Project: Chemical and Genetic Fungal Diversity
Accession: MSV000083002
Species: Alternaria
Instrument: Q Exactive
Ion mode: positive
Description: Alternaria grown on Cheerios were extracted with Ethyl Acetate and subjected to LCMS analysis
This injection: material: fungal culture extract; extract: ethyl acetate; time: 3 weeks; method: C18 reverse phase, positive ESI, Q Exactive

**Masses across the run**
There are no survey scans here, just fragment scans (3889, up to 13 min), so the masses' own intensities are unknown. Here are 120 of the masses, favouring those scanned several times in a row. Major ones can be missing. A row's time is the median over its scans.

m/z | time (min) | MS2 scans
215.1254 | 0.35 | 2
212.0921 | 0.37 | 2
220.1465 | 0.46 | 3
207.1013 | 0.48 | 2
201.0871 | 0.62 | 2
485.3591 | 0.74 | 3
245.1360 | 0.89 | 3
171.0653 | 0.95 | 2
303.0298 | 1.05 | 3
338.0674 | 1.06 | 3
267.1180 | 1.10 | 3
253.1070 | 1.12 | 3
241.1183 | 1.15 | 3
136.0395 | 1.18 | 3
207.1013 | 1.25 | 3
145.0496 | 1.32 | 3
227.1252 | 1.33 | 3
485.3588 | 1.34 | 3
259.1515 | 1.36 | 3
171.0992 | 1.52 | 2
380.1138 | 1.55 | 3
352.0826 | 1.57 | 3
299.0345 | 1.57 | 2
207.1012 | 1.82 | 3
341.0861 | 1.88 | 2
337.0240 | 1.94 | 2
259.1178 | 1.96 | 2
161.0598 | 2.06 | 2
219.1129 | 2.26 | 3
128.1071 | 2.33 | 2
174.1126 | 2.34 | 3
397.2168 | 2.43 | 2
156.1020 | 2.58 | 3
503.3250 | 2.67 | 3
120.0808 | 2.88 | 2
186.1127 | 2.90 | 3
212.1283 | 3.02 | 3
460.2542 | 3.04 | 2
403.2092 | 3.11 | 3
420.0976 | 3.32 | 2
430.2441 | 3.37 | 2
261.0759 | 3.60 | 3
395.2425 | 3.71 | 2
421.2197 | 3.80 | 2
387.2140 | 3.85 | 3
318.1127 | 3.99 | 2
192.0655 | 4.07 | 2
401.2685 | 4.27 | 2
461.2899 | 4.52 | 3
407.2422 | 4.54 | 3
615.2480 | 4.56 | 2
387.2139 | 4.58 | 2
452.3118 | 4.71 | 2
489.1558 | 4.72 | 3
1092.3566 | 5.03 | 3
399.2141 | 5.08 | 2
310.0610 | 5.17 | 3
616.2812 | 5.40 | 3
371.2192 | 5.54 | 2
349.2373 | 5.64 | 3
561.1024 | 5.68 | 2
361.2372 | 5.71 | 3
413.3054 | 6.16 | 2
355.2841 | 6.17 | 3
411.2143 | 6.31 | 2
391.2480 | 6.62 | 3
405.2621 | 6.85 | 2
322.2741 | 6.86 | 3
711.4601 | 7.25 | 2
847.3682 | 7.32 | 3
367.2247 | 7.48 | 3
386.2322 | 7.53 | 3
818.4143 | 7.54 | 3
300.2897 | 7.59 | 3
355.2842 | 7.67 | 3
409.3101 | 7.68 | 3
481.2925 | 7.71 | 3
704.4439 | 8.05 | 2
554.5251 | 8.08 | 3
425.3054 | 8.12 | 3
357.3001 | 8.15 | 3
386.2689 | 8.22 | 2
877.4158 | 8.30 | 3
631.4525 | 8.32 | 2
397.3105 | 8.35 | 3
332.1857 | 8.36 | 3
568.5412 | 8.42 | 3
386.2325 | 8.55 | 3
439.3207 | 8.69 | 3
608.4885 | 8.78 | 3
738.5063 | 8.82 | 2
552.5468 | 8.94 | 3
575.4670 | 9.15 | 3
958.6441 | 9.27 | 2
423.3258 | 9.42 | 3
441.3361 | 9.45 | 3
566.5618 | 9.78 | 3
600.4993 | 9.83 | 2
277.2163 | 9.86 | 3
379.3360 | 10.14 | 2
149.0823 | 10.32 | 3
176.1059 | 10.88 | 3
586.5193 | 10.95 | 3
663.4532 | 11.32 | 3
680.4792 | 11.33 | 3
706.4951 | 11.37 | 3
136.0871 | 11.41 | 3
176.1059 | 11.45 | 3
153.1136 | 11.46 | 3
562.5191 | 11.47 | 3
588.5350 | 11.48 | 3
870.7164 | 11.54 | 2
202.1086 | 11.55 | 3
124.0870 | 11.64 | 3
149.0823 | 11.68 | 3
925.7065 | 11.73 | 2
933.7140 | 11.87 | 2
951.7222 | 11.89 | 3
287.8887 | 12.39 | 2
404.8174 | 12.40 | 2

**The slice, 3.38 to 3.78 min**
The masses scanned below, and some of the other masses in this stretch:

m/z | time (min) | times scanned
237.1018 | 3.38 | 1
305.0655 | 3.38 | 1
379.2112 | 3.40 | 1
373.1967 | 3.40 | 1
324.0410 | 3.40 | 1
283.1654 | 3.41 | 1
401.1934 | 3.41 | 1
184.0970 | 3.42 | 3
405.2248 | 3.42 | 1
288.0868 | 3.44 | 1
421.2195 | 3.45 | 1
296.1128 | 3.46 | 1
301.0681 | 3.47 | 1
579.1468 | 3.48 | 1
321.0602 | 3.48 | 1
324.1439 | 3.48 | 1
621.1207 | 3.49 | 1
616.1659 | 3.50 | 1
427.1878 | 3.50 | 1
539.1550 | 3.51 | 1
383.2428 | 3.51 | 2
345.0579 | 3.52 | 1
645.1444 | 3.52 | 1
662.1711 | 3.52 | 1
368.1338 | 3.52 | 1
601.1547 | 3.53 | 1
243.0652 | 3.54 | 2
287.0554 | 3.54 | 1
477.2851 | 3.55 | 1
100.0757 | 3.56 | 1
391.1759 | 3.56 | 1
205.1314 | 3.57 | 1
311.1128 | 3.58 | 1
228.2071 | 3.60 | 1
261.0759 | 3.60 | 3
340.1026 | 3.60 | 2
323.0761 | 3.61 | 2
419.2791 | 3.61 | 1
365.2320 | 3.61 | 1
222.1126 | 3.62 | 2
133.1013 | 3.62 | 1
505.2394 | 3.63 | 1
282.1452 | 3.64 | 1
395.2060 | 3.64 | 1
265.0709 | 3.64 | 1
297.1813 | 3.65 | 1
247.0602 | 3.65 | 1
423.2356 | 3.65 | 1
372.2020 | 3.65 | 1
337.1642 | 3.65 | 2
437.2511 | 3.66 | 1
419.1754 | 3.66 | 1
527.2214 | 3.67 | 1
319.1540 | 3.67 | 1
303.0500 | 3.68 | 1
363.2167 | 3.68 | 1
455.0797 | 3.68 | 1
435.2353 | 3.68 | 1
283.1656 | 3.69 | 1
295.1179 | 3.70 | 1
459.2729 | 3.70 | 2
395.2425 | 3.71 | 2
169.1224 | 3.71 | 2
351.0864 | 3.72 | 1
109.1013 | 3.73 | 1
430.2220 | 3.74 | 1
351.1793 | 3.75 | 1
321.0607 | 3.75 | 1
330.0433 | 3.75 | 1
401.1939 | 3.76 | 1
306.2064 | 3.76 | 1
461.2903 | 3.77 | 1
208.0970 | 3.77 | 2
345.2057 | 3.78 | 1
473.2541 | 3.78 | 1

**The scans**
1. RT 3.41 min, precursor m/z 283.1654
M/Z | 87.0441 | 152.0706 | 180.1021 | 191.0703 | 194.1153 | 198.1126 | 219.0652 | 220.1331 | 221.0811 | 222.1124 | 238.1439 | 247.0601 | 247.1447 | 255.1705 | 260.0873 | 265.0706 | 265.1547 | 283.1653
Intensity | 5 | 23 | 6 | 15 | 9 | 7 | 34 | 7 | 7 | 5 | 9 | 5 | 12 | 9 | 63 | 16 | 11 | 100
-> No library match. No confident formula. Losses from the precursor: H2O to 265.1547, CO to 255.1705, 2 H2O to 247.1447, CH3NO to 238.1439. Low-mass fragments fit 152.0706 C8H10NO2+, 87.0441 C4H7O2+.

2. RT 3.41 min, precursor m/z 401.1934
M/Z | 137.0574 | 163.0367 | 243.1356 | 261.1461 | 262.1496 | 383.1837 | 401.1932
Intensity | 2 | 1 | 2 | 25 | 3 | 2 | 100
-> C21H30NaO6+; most likely C21H30O6 as [M+Na]+. No structure assigned.
Peak formulas, by exact mass: 137.0574 C6H10NaO2+; 243.1356 C14H20NaO2+ (loss of C7H10O4); 261.1461 C14H22NaO3+ (loss of C7H8O3); 383.1837 C21H28NaO5+ (loss of H2O); 401.1932 precursor

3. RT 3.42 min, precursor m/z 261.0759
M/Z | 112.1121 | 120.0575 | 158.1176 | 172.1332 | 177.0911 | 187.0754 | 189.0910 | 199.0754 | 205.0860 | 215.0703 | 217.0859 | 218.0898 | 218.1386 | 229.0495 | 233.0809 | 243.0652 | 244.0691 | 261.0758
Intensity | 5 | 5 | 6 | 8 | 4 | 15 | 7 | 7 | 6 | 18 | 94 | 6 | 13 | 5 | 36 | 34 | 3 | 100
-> Ion formula C14H13O5+; adduct and structure open.
Peak formulas, by exact mass: 177.0911 C11H13O2+ (loss of C3O3); 187.0754 C12H11O2+ (loss of C2H2O3); 189.0910 C12H13O2+ (loss of C2O3); 199.0754 C13H11O2+ (loss of CH2O3); 205.0860 C12H13O3+ (loss of C2O2); 215.0703 C13H11O3+ (loss of CH2O2); 217.0859 C13H13O3+ (loss of CO2); 229.0495 C13H9O4+ (loss of CH4O); 233.0809 C13H13O4+ (loss of CO); 243.0652 C14H11O4+ (loss of H2O); 261.0758 precursor

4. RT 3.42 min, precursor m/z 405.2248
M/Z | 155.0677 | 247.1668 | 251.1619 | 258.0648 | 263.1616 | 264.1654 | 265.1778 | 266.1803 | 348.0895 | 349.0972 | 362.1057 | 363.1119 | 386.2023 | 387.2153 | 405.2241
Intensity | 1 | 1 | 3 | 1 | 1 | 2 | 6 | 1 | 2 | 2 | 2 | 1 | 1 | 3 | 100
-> C21H34NaO6+; most likely C21H34O6 as [M+Na]+. No structure assigned. Class: Prenol lipids.
Peak formulas, by exact mass: 155.0677 C6H12NaO3+; 247.1668 C14H24NaO2+ (loss of C7H10O4); 251.1619 C13H24NaO3+ (loss of C8H10O3); 263.1616 C14H24NaO3+ (loss of C7H10O3); 265.1778 C14H26NaO3+ (loss of C7H8O3); 387.2153 C21H32NaO5+ (loss of H2O); 405.2241 precursor

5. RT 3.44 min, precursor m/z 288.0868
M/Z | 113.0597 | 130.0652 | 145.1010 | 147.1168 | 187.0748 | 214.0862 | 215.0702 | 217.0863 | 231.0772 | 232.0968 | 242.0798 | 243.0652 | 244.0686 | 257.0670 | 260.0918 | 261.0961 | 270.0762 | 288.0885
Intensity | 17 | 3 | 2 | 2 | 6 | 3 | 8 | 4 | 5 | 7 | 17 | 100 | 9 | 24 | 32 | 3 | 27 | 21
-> C15H14NO5+; most likely C15H13NO5 as [M+H]+. No structure assigned.
Peak formulas, by exact mass: 113.0597 C6H9O2+ (loss of C9H5NO3); 187.0748 C12H11O2+ (loss of C3H3NO3); 215.0702 C13H11O3+ (loss of C2H3NO2); 232.0968 C13H14NO3+ (loss of C2O2); 243.0652 C14H11O4+ (loss of CH3NO); 260.0918 C14H14NO4+ (loss of CO); 270.0762 C15H12NO4+ (loss of H2O); 288.0885 precursor

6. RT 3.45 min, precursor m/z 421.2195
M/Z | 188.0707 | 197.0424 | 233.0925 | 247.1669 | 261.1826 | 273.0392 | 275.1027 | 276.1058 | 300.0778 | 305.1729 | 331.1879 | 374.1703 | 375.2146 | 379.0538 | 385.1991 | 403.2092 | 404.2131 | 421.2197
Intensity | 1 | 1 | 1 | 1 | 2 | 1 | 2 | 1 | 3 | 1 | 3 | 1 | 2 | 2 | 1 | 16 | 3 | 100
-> C21H34NaO7+; most likely C21H34O7 as [M+Na]+. No structure assigned.
Peak formulas, by exact mass: 197.0424 C7H10NaO5+; 247.1669 C14H24NaO2+ (loss of C7H10O5); 261.1826 C15H26NaO2+ (loss of C6H8O5); 305.1729 C16H26NaO4+ (loss of C5H8O3); 331.1879 C18H28NaO4+ (loss of C3H6O3); 375.2146 C20H32NaO5+ (loss of CH2O2); 403.2092 C21H32NaO6+ (loss of H2O); 421.2197 precursor

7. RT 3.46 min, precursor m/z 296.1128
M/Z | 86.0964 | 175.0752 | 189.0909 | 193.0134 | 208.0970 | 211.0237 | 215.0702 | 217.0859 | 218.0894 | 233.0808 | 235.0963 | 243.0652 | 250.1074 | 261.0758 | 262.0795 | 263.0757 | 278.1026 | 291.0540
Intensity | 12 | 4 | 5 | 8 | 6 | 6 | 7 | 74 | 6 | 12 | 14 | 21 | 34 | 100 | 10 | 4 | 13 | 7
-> Ion formula C14H18NO6+; adduct and structure open.
Peak formulas, by exact mass: 175.0752 C11H11O2+ (loss of C3H7NO4); 189.0909 C12H13O2+ (loss of C2H5NO4); 193.0134 C9H5O5+ (loss of C5H13NO); 208.0970 C11H14NO3+ (loss of C3H4O3); 211.0237 C9H7O6+ (loss of C5H11N); 215.0702 C13H11O3+; 217.0859 C13H13O3+ (loss of CH5NO3); 233.0808 C13H13O4+ (loss of CH5NO2); 235.0963 C13H15O4+ (loss of CH3NO2); 243.0652 C14H11O4+ (loss of 2 H2O + NH3); 250.1074 C13H16NO4+ (loss of CH2O2); 261.0758 C14H13O5+ (loss of H2O + NH3); 278.1026 C14H16NO5+ (loss of H2O)

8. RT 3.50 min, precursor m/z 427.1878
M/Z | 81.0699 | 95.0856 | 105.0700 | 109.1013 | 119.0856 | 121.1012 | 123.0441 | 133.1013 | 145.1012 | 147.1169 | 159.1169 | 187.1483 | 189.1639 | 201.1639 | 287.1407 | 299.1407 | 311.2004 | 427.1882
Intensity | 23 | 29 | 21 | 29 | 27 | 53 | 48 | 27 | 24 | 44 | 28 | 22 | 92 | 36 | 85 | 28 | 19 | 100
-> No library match. Formula candidates: C21H32O7P+, score 0.82; C26H28NaO4+, score 0.13. Top candidate: [M+H]+ of C21H31O7P. Assuming C21H32O7P+: peaks explained: 299.1407 C15H24O4P+, 287.1407 C14H24O4P+, 201.1639 C15H21+, 189.1639 C14H21+, 187.1483 C14H19+, 159.1169 C12H15+, 147.1169 C11H15+, 145.1012 C11H13+, 133.1013 C10H13+, 123.0441 C7H7O2+, 119.0856 C9H11+, 109.1013 C8H13+, 105.0700 C8H9+, 95.0856 C7H11+, 81.0699 C6H9+.

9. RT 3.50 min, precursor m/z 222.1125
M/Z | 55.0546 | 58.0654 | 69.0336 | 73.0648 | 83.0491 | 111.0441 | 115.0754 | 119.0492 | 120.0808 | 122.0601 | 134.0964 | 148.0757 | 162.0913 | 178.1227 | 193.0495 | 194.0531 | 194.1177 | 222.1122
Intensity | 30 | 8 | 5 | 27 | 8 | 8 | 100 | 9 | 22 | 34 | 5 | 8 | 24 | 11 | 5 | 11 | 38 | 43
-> Ion formula C12H16NO3+; adduct and structure open.
Peak formulas, by exact mass: 55.0546 C4H7+ (loss of C8H9NO3); 58.0654 C3H8N+ (loss of C9H8O3); 69.0336 C4H5O+ (loss of C8H11NO2); 73.0648 C4H9O+ (loss of C8H7NO2); 83.0491 C5H7O+ (loss of C7H9NO2); 111.0441 C6H7O2+ (loss of C6H9NO); 115.0754 C6H11O2+ (loss of C6H5NO); 119.0492 C8H7O+ (loss of C4H9NO2); 120.0808 C8H10N+ (loss of C4H6O3); 122.0601 C7H8NO+ (loss of C5H8O2); 134.0964 C9H12N+ (loss of C3H4O3); 148.0757 C9H10NO+ (loss of C3H6O2); 162.0913 C10H12NO+ (loss of C2H4O2); 178.1227 C11H16NO+ (loss of CO2); 194.1177 C11H16NO2+ (loss of CO); 222.1122 precursor

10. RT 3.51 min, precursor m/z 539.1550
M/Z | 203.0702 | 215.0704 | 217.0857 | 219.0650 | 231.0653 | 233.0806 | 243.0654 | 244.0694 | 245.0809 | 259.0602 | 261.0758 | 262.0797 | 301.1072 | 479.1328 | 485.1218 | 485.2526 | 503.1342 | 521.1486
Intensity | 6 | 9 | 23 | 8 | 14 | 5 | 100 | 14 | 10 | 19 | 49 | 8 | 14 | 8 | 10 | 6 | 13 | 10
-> C28H27O11+; most likely C28H26O11 as [M+H]+. No structure assigned.
Peak formulas, by exact mass: 203.0702 C12H11O3+; 215.0704 C13H11O3+; 217.0857 C13H13O3+; 219.0650 C12H11O4+; 231.0653 C13H11O4+; 233.0806 C13H13O4+; 243.0654 C14H11O4+; 245.0809 C14H13O4+; 259.0602 C14H11O5+; 261.0758 C14H13O5+; 301.1072 C17H17O5+; 479.1328 C26H23O9+ (loss of C2H4O2); 485.1218 C28H21O8+ (loss of 3 H2O); 503.1342 C28H23O9+ (loss of 2 H2O)

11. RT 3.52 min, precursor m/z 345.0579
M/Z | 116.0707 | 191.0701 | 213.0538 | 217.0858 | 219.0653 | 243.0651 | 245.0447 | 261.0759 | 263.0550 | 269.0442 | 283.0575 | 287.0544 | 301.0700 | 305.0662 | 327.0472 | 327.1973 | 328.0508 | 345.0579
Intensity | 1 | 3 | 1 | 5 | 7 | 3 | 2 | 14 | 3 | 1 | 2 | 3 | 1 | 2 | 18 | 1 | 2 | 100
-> C15H14NaO8+; most likely C15H14O8 as [M+Na]+. No structure assigned.
Peak formulas, by exact mass: 191.0701 C11H11O3+ (loss of C4H3NaO5); 213.0538 C13H9O3+ (loss of C2H5NaO5); 217.0858 C13H13O3+ (loss of C2HNaO5); 219.0653 C12H11O4+ (loss of C3H3NaO4); 243.0651 C14H11O4+ (loss of CH3NaO4); 245.0447 C13H9O5+ (loss of C2H5NaO3); 261.0759 C14H13O5+ (loss of CHNaO3); 263.0550 C13H11O6+ (loss of C2H3NaO2); 269.0442 C15H9O5+; 283.0575 C14H12NaO5+ (loss of CH2O3); 287.0544 C15H11O6+; 305.0662 C15H13O7+ (loss of HNaO); 327.0472 C15H12NaO7+ (loss of H2O); 345.0579 precursor
Possible structures for C15H14O8 [M+Na]+ (probability): COc1cc(O)c(C(=O)O)c(C2=CC(=O)OC2(C)CC(=O)O)c1, p=0.27; Altenuic acid IV, COc1cc(O)c(C(=O)O)c(C(=CC(=O)O)C(C)=CC(=O)O)c1, p=0.12; COc1cc(O)c2c(c1)C(=CC(=O)O)C(C)(CC(=O)O)OC2=O, p=0.03; none of these, p=0.58

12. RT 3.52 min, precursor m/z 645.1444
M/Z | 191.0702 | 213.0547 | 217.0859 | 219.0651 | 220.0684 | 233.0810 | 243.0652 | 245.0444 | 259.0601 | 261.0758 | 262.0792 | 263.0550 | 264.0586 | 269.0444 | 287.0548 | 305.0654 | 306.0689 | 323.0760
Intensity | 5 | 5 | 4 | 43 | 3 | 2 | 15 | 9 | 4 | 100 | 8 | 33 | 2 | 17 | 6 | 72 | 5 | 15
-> Ion formula C30H29O16+; adduct and structure open.
Peak formulas, by exact mass: 191.0702 C11H11O3+; 213.0547 C13H9O3+; 219.0651 C12H11O4+; 243.0652 C14H11O4+; 245.0444 C13H9O5+; 261.0758 C14H13O5+; 263.0550 C13H11O6+; 269.0444 C15H9O5+; 287.0548 C15H11O6+; 305.0654 C15H13O7+; 323.0760 C15H15O8+

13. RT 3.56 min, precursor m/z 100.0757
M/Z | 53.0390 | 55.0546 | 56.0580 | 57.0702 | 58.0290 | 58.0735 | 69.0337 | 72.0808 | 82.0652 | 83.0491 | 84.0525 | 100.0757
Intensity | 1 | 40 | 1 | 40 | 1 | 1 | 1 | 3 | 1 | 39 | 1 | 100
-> Ion formula C5H10NO+; adduct and structure open.
Peak formulas, by exact mass: 55.0546 C4H7+ (loss of CH3NO); 57.0702 C4H9+ (loss of HNCO); 72.0808 C4H10N+ (loss of CO); 83.0491 C5H7O+ (loss of NH3); 100.0757 precursor

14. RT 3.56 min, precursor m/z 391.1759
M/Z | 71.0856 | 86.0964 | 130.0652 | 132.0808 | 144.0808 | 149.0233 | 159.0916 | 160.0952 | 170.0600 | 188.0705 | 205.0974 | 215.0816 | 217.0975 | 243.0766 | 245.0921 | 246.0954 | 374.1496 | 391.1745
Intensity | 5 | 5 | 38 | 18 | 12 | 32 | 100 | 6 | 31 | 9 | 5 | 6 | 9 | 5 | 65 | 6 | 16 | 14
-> Neutral formula C22H22N4O3 ([M+H]+); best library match H-trp-trp-oh, SMILES c12ccccc1c(CC(N)C(=O)NC(Cc1c[nH]c3ccccc13)C(=O)O)c[nH]2. Class: Organic acids and derivatives > Carboxylic acids and derivatives.
Peak formulas, by exact mass: 71.0856 C5H11+; 86.0964 C5H12N+; 130.0652 C9H8N+ indolylmethyl (quinolinium); 132.0808 C9H10N+ (*Cc1c[nH]c2ccccc12); 144.0808 C10H10N+; 149.0233 C8H5O3+; 159.0916 C10H11N2+ tryptophan immonium; 170.0600 C11H8NO+; 188.0705 C11H10NO2+ (*C(Cc1c[nH]c2ccccc12)C(=O)O); 205.0974 C11H13N2O2+ (*NC(Cc1c[nH]c2ccccc12)C(=O)O); 215.0816 C12H11N2O2+ (loss of C10H12N2O); 217.0975 C12H13N2O2+ (loss of C10H10N2O); 243.0766 C13H11N2O3+ (loss of C9H12N2); 245.0921 C13H13N2O3+ (loss of C9H10N2); 374.1496 C22H20N3O3+ (loss of NH3); 391.1745 precursor

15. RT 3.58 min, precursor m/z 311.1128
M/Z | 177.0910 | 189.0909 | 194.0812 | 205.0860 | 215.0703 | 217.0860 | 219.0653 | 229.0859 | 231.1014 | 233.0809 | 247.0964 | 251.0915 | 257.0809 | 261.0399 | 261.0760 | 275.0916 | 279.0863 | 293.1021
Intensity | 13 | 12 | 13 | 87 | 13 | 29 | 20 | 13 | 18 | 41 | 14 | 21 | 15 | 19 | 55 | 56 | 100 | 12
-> Ion formula C15H19O7+; adduct and structure open.
Peak formulas, by exact mass: 177.0910 C11H13O2+ (loss of C4H6O5); 189.0909 C12H13O2+ (loss of C3H6O5); 205.0860 C12H13O3+ (loss of C3H6O4); 215.0703 C13H11O3+; 217.0860 C13H13O3+ (loss of C2H6O4); 219.0653 C12H11O4+ (loss of C3H8O3); 229.0859 C14H13O3+; 231.1014 C14H15O3+ (loss of CH4O4); 233.0809 C13H13O4+ (loss of C2H6O3); 247.0964 C14H15O4+ (loss of CH2O2 + H2O); 251.0915 C13H15O5+ (loss of C2H4O2); 257.0809 C15H13O4+ (loss of 3 H2O); 261.0760 C14H13O5+; 275.0916 C15H15O5+ (loss of 2 H2O); 279.0863 C14H15O6+ (loss of CH4O); 293.1021 C15H17O6+ (loss of H2O)

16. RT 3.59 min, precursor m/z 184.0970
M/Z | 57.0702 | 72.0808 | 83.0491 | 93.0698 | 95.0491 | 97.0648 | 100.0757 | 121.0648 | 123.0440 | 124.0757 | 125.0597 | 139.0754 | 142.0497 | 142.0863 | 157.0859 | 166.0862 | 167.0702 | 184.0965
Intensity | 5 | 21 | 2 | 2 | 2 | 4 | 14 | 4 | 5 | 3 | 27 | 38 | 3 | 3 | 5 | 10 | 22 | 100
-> Ion formula C9H14NO3+; adduct and structure open.
Peak formulas, by exact mass: 57.0702 C4H9+ (loss of C5H5NO3); 72.0808 C4H10N+ (loss of C5H4O3); 83.0491 C5H7O+ (loss of C4H7NO2); 93.0698 C7H9+ (loss of C2H5NO3); 95.0491 C6H7O+ (loss of C3H7NO2); 97.0648 C6H9O+ (loss of C3H5NO2); 100.0757 C5H10NO+ (loss of C4H4O2); 121.0648 C8H9O+ (loss of CH5NO2); 123.0440 C7H7O2+ (loss of C2H7NO); 124.0757 C7H10NO+ (loss of C2H4O2); 125.0597 C7H9O2+ (loss of C2H5NO); 139.0754 C8H11O2+ (loss of CH3NO); 142.0497 C6H8NO3+ (loss of C3H6); 142.0863 C7H12NO2+ (loss of C2H2O); 157.0859 C8H13O3+ (loss of HCN); 166.0862 C9H12NO2+ (loss of H2O); 167.0702 C9H11O3+ (loss of NH3); 184.0965 precursor

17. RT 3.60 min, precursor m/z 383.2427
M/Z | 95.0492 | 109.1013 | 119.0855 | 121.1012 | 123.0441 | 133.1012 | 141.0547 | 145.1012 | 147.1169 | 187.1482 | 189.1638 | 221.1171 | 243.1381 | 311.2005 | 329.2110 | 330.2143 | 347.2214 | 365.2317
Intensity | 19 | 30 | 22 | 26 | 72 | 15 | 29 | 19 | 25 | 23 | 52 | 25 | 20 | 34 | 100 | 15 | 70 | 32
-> Ion formula C21H35O6+; adduct and structure open. Class: Prenol lipids.
Peak formulas, by exact mass: 95.0492 C6H7O+; 109.1013 C8H13+; 119.0855 C9H11+; 123.0441 C7H7O2+; 133.1012 C10H13+; 141.0547 C7H9O3+; 145.1012 C11H13+; 147.1169 C11H15+; 187.1482 C14H19+ (loss of C7H16O6); 189.1638 C14H21+ (loss of C7H14O6); 221.1171 C13H17O3+ (loss of C8H18O3); 311.2005 C21H27O2+; 329.2110 C21H29O3+ (loss of 3 H2O); 347.2214 C21H31O4+ (loss of 2 H2O); 365.2317 C21H33O5+ (loss of H2O)

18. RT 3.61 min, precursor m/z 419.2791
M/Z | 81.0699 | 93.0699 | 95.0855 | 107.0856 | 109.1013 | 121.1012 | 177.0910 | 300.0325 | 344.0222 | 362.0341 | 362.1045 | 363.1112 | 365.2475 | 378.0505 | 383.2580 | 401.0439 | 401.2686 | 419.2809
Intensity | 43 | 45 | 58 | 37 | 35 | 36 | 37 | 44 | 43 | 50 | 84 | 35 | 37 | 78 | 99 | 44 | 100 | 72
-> Ion formula C25H39O5+; adduct and structure open.
Peak formulas, by exact mass: 81.0699 C6H9+; 93.0699 C7H9+; 95.0855 C7H11+; 107.0856 C8H11+; 109.1013 C8H13+; 177.0910 C11H13O2+; 365.2475 C25H33O2+ (loss of 3 H2O); 383.2580 C25H35O3+ (loss of 2 H2O); 401.2686 C25H37O4+ (loss of H2O); 419.2809 precursor

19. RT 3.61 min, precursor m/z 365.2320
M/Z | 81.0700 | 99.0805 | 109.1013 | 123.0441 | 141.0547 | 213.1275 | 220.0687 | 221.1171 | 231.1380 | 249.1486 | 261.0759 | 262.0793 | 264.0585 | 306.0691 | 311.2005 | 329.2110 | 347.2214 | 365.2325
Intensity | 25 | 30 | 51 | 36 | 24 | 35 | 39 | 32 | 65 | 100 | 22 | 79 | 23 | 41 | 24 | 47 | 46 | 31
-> Ion formula C21H33O5+; adduct and structure open.
Peak formulas, by exact mass: 81.0700 C6H9+; 99.0805 C6H11O+; 109.1013 C8H13+; 123.0441 C7H7O2+; 141.0547 C7H9O3+; 221.1171 C13H17O3+ (loss of C8H16O2); 231.1380 C15H19O2+ (loss of C6H14O3); 249.1486 C15H21O3+ (loss of C6H12O2); 311.2005 C21H27O2+ (loss of 3 H2O); 329.2110 C21H29O3+ (loss of 2 H2O); 347.2214 C21H31O4+ (loss of H2O); 365.2325 precursor

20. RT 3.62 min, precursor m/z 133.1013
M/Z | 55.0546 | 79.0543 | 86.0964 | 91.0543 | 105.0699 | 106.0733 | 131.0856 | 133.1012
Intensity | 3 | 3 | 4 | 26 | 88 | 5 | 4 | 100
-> Ion formula C10H13+; adduct and structure open.
Peak formulas, by exact mass: 91.0543 C7H7+ (loss of C3H6); 105.0699 C8H9+ (loss of C2H4); 133.1012 precursor

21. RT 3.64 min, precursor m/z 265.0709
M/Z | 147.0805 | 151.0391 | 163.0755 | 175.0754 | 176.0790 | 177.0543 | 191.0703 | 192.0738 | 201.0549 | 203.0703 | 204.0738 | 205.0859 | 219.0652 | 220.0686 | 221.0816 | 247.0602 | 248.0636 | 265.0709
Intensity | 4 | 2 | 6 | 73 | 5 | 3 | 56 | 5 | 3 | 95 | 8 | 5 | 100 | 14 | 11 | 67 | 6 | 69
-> C13H13O6+; most likely C13H12O6 as [M+H]+. No structure assigned.
Peak formulas, by exact mass: 147.0805 C10H11O+ (loss of C3H2O5); 163.0755 C10H11O2+ (loss of C3H2O4); 175.0754 C11H11O2+ (loss of C2H2O4); 191.0703 C11H11O3+ (loss of C2H2O3); 203.0703 C12H11O3+ (loss of CH2O3); 219.0652 C12H11O4+ (loss of CH2O2); 221.0816 C12H13O4+ (loss of CO2); 247.0602 C13H11O5+ (loss of H2O); 265.0709 precursor
Possible structures for C13H12O6 [M+H]+ (probability): COc1cc(O)c2c(c1)C1OC(=O)CC1(C)OC2=O, p=0.26; none of these, p=0.74

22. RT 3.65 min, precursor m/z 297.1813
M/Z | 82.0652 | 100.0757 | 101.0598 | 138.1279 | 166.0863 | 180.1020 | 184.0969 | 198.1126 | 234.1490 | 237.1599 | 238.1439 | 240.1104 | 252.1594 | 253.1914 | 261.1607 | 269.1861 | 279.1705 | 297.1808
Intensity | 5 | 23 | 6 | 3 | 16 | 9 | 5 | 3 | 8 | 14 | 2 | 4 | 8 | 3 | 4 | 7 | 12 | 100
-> Ion formula probably C15H25N2O4+. Another ion of the same compound would help confirm this.
Peak formulas, by exact mass: 82.0652 C5H8N+; 100.0757 C5H10NO+ (loss of C10H15NO3); 101.0598 C5H9O2+ (loss of C10H16N2O2); 138.1279 C9H16N+ (loss of C6H9NO4); 166.0863 C9H12NO2+ (loss of C6H13NO2); 180.1020 C10H14NO2+ (loss of C5H11NO2); 184.0969 C9H14NO3+ (loss of C6H11NO); 198.1126 C10H16NO3+ (loss of C5H9NO); 234.1490 C14H20NO2+ (loss of CH5NO2); 237.1599 C13H21N2O2+ (loss of C2H4O2); 238.1439 C13H20NO3+ (loss of C2H5NO); 240.1104 C11H16N2O4+•; 252.1594 C14H22NO3+ (loss of CH3NO); 253.1914 C14H25N2O2+ (loss of CO2); 261.1607 C15H21N2O2+ (loss of 2 H2O); 269.1861 C14H25N2O3+ (loss of CO); 279.1705 C15H23N2O3+ (loss of H2O); 297.1808 precursor

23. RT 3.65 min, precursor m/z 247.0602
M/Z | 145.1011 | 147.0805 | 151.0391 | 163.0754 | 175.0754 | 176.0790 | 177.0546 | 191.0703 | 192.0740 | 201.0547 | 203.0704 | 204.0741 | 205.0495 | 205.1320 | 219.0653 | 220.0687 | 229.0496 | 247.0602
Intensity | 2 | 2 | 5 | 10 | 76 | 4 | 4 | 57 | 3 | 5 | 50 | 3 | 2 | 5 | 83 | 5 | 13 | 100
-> Elutes with scan 21, and together they fit one molecule, C13H12O6, as [M+H]+ there and [M+H-H2O]+ here. So this ion is probably C13H11O5+.
Peak formulas, by exact mass: 151.0391 C8H7O3+ (loss of C5H4O2); 163.0754 C10H11O2+ (loss of C3O3); 175.0754 C11H11O2+ (loss of C2O3); 177.0546 C10H9O3+ (loss of C3H2O2); 191.0703 C11H11O3+ (loss of C2O2); 201.0547 C12H9O3+ (loss of CH2O2); 203.0704 C12H11O3+ (loss of CO2); 219.0653 C12H11O4+ (loss of CO); 229.0496 C13H9O4+ (loss of H2O); 247.0602 precursor

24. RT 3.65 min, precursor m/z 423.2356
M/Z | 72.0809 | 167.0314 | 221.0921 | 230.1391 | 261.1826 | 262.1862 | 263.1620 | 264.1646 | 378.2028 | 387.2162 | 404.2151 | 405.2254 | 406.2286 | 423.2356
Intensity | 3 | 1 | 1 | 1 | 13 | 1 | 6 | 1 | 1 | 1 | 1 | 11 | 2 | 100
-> C21H36NaO7+; most likely C21H36O7 as [M+Na]+. No structure assigned.
Peak formulas, by exact mass: 167.0314 C6H8NaO4+; 261.1826 C15H26NaO2+ (loss of C6H10O5); 263.1620 C14H24NaO3+ (loss of C7H12O4); 405.2254 C21H34NaO6+ (loss of H2O); 423.2356 precursor

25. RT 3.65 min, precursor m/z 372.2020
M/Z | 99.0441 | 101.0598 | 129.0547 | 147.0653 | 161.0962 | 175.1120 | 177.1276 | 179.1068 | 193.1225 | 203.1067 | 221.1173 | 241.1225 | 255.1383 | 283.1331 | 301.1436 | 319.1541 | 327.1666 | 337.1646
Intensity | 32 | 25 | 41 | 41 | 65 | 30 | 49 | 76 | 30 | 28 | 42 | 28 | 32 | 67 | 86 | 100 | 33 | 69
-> Ion formula C18H30NO7+; adduct and structure open.
Peak formulas, by exact mass: 99.0441 C5H7O2+; 101.0598 C5H9O2+; 129.0547 C6H9O3+; 147.0653 C6H11O4+; 161.0962 C11H13O+; 175.1120 C12H15O+ (loss of C6H15NO6); 177.1276 C12H17O+ (loss of C6H13NO6); 179.1068 C11H15O2+ (loss of C7H15NO5); 193.1225 C12H17O2+ (loss of C6H13NO5); 203.1067 C13H15O2+; 221.1173 C13H17O3+ (loss of C5H13NO4); 241.1225 C16H17O2+; 255.1383 C17H19O2+; 283.1331 C18H19O3+; 301.1436 C18H21O4+; 319.1541 C18H23O5+ (loss of 2 H2O + NH3); 337.1646 C18H25O6+ (loss of H2O + NH3)

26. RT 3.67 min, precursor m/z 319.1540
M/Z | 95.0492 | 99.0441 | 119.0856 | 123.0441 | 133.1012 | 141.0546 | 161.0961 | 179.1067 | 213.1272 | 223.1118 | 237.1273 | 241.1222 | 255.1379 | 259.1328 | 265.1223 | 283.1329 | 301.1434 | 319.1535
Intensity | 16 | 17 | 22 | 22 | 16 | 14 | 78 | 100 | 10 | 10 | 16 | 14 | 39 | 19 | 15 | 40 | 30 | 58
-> Ion formula C18H23O5+; adduct and structure open.
Peak formulas, by exact mass: 95.0492 C6H7O+; 99.0441 C5H7O2+; 119.0856 C9H11+; 123.0441 C7H7O2+ (loss of C11H16O3); 133.1012 C10H13+ (loss of C8H10O5); 141.0546 C7H9O3+ (loss of C11H14O2); 161.0961 C11H13O+ (loss of C7H10O4); 179.1067 C11H15O2+ (loss of C7H8O3); 213.1272 C15H17O+ (loss of C3H6O4); 223.1118 C16H15O+; 237.1273 C17H17O+; 241.1222 C16H17O2+ (loss of C2H6O3); 255.1379 C17H19O2+ (loss of CH2O2 + H2O); 259.1328 C16H19O3+ (loss of C2H4O2); 265.1223 C18H17O2+ (loss of 3 H2O); 283.1329 C18H19O3+ (loss of 2 H2O); 301.1434 C18H21O4+ (loss of H2O); 319.1535 precursor

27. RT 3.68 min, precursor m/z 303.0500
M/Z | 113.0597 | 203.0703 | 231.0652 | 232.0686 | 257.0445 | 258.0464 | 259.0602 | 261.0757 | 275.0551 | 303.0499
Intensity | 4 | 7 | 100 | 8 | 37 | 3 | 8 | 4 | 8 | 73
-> Ion formula C15H11O7+; adduct and structure open.
Peak formulas, by exact mass: 203.0703 C12H11O3+ (loss of C3O4); 231.0652 C13H11O4+ (loss of C2O3); 257.0445 C14H9O5+ (loss of CH2O2); 259.0602 C14H11O5+ (loss of CO2); 275.0551 C14H11O6+ (loss of CO); 303.0499 precursor

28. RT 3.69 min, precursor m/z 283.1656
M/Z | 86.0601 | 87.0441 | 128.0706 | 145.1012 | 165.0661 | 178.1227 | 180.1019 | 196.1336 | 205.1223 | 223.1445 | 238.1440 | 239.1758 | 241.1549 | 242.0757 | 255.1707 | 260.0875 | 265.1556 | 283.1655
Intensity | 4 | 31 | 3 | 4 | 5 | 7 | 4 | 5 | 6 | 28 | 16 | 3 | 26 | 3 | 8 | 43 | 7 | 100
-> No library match. No confident formula. Losses from the precursor: CO to 255.1707, C2H2O to 241.1549, CH3NO to 238.1440, C2H4O2 to 223.1445. Low-mass fragments fit 145.1012 C11H13+, 128.0706 C6H10NO2+, 87.0441 C4H7O2+, 86.0601 C4H8NO+.

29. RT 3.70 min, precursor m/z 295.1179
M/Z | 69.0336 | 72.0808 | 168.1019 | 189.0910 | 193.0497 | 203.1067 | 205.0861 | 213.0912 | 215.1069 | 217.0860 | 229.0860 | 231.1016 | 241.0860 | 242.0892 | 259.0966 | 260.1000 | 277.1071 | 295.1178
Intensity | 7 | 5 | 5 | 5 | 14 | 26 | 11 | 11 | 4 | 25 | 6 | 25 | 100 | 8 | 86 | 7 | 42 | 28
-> Ion formula C15H19O6+; adduct and structure open.
Peak formulas, by exact mass: 69.0336 C4H5O+; 189.0910 C12H13O2+ (loss of C3H6O4); 193.0497 C10H9O4+ (loss of C5H10O2); 203.1067 C13H15O2+ (loss of C2H4O4); 205.0861 C12H13O3+ (loss of C3H6O3); 213.0912 C14H13O2+; 215.1069 C14H15O2+ (loss of CH4O4); 217.0860 C13H13O3+ (loss of C2H6O3); 229.0860 C14H13O3+; 231.1016 C14H15O3+ (loss of CH2O2 + H2O); 241.0860 C15H13O3+ (loss of 3 H2O); 259.0966 C15H15O4+ (loss of 2 H2O); 277.1071 C15H17O5+ (loss of H2O); 295.1178 precursor

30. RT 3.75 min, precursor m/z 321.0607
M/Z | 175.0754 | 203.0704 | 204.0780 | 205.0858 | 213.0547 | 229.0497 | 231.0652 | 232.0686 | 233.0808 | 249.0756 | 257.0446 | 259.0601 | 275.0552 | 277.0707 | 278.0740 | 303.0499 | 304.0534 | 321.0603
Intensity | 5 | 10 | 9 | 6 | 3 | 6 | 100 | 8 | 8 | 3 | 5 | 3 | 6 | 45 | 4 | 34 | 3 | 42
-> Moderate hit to alternarian acid, COc1cc(O)c(C(=O)O)c(-c2c(C)cc(C(=O)O)oc2=O)c1; C15H12O8 as [M+H]+. The formula is firmer than the structure. Compound class: Benzene and substituted derivatives.
Peak formulas, by exact mass: 231.0652 C13H11O4+ (loss of C2H2O4); 257.0446 C14H9O5+ (loss of CH2O2 + H2O); 259.0601 C14H11O5+ (loss of CH2O3); 275.0552 C14H11O6+ (loss of CH2O2); 277.0707 C14H13O6+ (loss of CO2); 303.0499 C15H11O7+ (loss of H2O); 321.0603 precursor

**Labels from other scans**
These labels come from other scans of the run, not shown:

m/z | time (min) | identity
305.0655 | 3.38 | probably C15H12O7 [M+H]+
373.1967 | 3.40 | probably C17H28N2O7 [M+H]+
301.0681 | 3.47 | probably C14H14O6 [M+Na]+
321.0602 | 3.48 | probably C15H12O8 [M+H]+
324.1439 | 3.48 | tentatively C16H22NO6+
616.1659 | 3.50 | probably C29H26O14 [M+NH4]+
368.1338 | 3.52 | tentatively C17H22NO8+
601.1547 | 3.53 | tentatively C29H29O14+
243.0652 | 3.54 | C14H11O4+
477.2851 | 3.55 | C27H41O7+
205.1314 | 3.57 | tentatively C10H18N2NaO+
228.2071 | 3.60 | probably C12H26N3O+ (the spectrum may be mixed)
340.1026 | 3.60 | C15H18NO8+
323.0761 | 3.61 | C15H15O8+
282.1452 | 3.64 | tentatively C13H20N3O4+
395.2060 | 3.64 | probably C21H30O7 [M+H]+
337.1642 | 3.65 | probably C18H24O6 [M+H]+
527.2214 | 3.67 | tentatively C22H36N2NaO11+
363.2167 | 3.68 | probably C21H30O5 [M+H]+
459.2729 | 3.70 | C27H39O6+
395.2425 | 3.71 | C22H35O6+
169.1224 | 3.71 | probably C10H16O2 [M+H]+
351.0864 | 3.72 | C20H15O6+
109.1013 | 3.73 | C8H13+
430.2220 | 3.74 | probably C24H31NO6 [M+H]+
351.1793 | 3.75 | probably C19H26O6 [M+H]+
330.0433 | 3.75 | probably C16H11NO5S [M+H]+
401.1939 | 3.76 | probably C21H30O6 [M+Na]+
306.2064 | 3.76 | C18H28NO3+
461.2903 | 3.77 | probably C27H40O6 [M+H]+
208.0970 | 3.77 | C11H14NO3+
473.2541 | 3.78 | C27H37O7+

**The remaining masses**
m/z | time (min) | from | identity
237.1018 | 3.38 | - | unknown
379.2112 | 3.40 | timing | probably [M+H]+ of the molecule that gives 401.1934 (C21H30O6)
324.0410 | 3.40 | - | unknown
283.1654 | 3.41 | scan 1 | unknown
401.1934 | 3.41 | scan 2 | probably C21H30O6 [M+Na]+
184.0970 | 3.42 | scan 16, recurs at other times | C9H14NO3+ (perhaps background, or a peak's tail)
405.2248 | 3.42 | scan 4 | probably C21H34O6 [M+Na]+
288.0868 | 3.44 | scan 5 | probably C15H13NO5 [M+H]+
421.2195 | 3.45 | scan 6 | probably C21H34O7 [M+Na]+
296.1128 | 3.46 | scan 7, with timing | probably [M+NH4]+ of the molecule that gives 301.0681 (C14H14O6)
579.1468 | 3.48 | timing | probably [2M+Na]+ of the molecule that gives 301.0681 (C14H14O6)
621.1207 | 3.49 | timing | probably [M+Na]+ of the molecule that gives 616.1659 (C29H26O14)
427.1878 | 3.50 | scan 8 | unknown
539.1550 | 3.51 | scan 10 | probably C28H26O11 [M+H]+
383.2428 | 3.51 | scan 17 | C21H35O6+
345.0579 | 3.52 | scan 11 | probably C15H14O8 [M+Na]+
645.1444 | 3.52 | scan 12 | C30H29O16+
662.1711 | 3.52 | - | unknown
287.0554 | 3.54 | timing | probably [M+H-2H2O]+ of the molecule that gives 345.0579 (C15H14O8)
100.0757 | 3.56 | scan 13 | C5H10NO+
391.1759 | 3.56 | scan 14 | putatively H-trp-trp-oh, C22H22N4O3 [M+H]+
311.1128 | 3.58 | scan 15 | C15H19O7+
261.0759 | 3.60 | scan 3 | C14H13O5+
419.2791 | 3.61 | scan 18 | C25H39O5+
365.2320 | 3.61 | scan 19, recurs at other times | C21H33O5+ (perhaps background, or a peak's tail)
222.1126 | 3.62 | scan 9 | C12H16NO3+
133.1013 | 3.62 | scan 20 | C10H13+
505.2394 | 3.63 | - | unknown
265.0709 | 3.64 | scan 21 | probably C13H12O6 [M+H]+
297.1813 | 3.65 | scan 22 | tentatively C15H25N2O4+
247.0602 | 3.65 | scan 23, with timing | probably [M+H-H2O]+ of the molecule that gives 265.0709 (C13H12O6)
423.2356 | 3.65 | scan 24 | probably C21H36O7 [M+Na]+
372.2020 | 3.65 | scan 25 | C18H30NO7+
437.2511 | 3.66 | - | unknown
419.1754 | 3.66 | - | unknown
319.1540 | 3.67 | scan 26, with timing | probably [M+H-H2O]+ of the molecule that gives 337.1642 (C18H24O6)
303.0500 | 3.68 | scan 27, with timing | probably [M+H-H2O]+ of the molecule that gives 321.0607 (tentatively alternarian acid or an isomer)
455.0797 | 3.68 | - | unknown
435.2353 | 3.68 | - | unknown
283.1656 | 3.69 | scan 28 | unknown
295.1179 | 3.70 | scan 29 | C15H19O6+
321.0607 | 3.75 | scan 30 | tentatively alternarian acid or an isomer, C15H12O8 [M+H]+
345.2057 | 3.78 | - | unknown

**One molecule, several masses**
- At 3.41 min, 2 masses probably come from one molecule, C21H30O6: 401.1934 [M+Na]+ and 379.2112 [M+H]+.
- At 3.47 min, 3 masses probably come from one molecule, C14H14O6: 301.0681 [M+Na]+, 296.1128 [M+NH4]+ and 579.1468 [2M+Na]+.
- At 3.50 min, 2 masses probably come from one molecule, C29H26O14: 616.1659 [M+NH4]+ and 621.1207 [M+Na]+.
- At 3.52 min, 2 masses probably come from one molecule, C15H14O8: 345.0579 [M+Na]+ and 287.0554 [M+H-2H2O]+.
- At 3.64 min, 2 masses probably come from one molecule, C13H12O6: 265.0709 [M+H]+ and 247.0602 [M+H-H2O]+.
- At 3.65 min, 2 masses probably come from one molecule, C18H24O6: 337.1642 [M+H]+ and 319.1540 [M+H-H2O]+.
- At 3.75 min, 2 masses probably come from one molecule, tentatively alternarian acid or an isomer (C15H12O8): 321.0607 [M+H]+ and 303.0500 [M+H-H2O]+.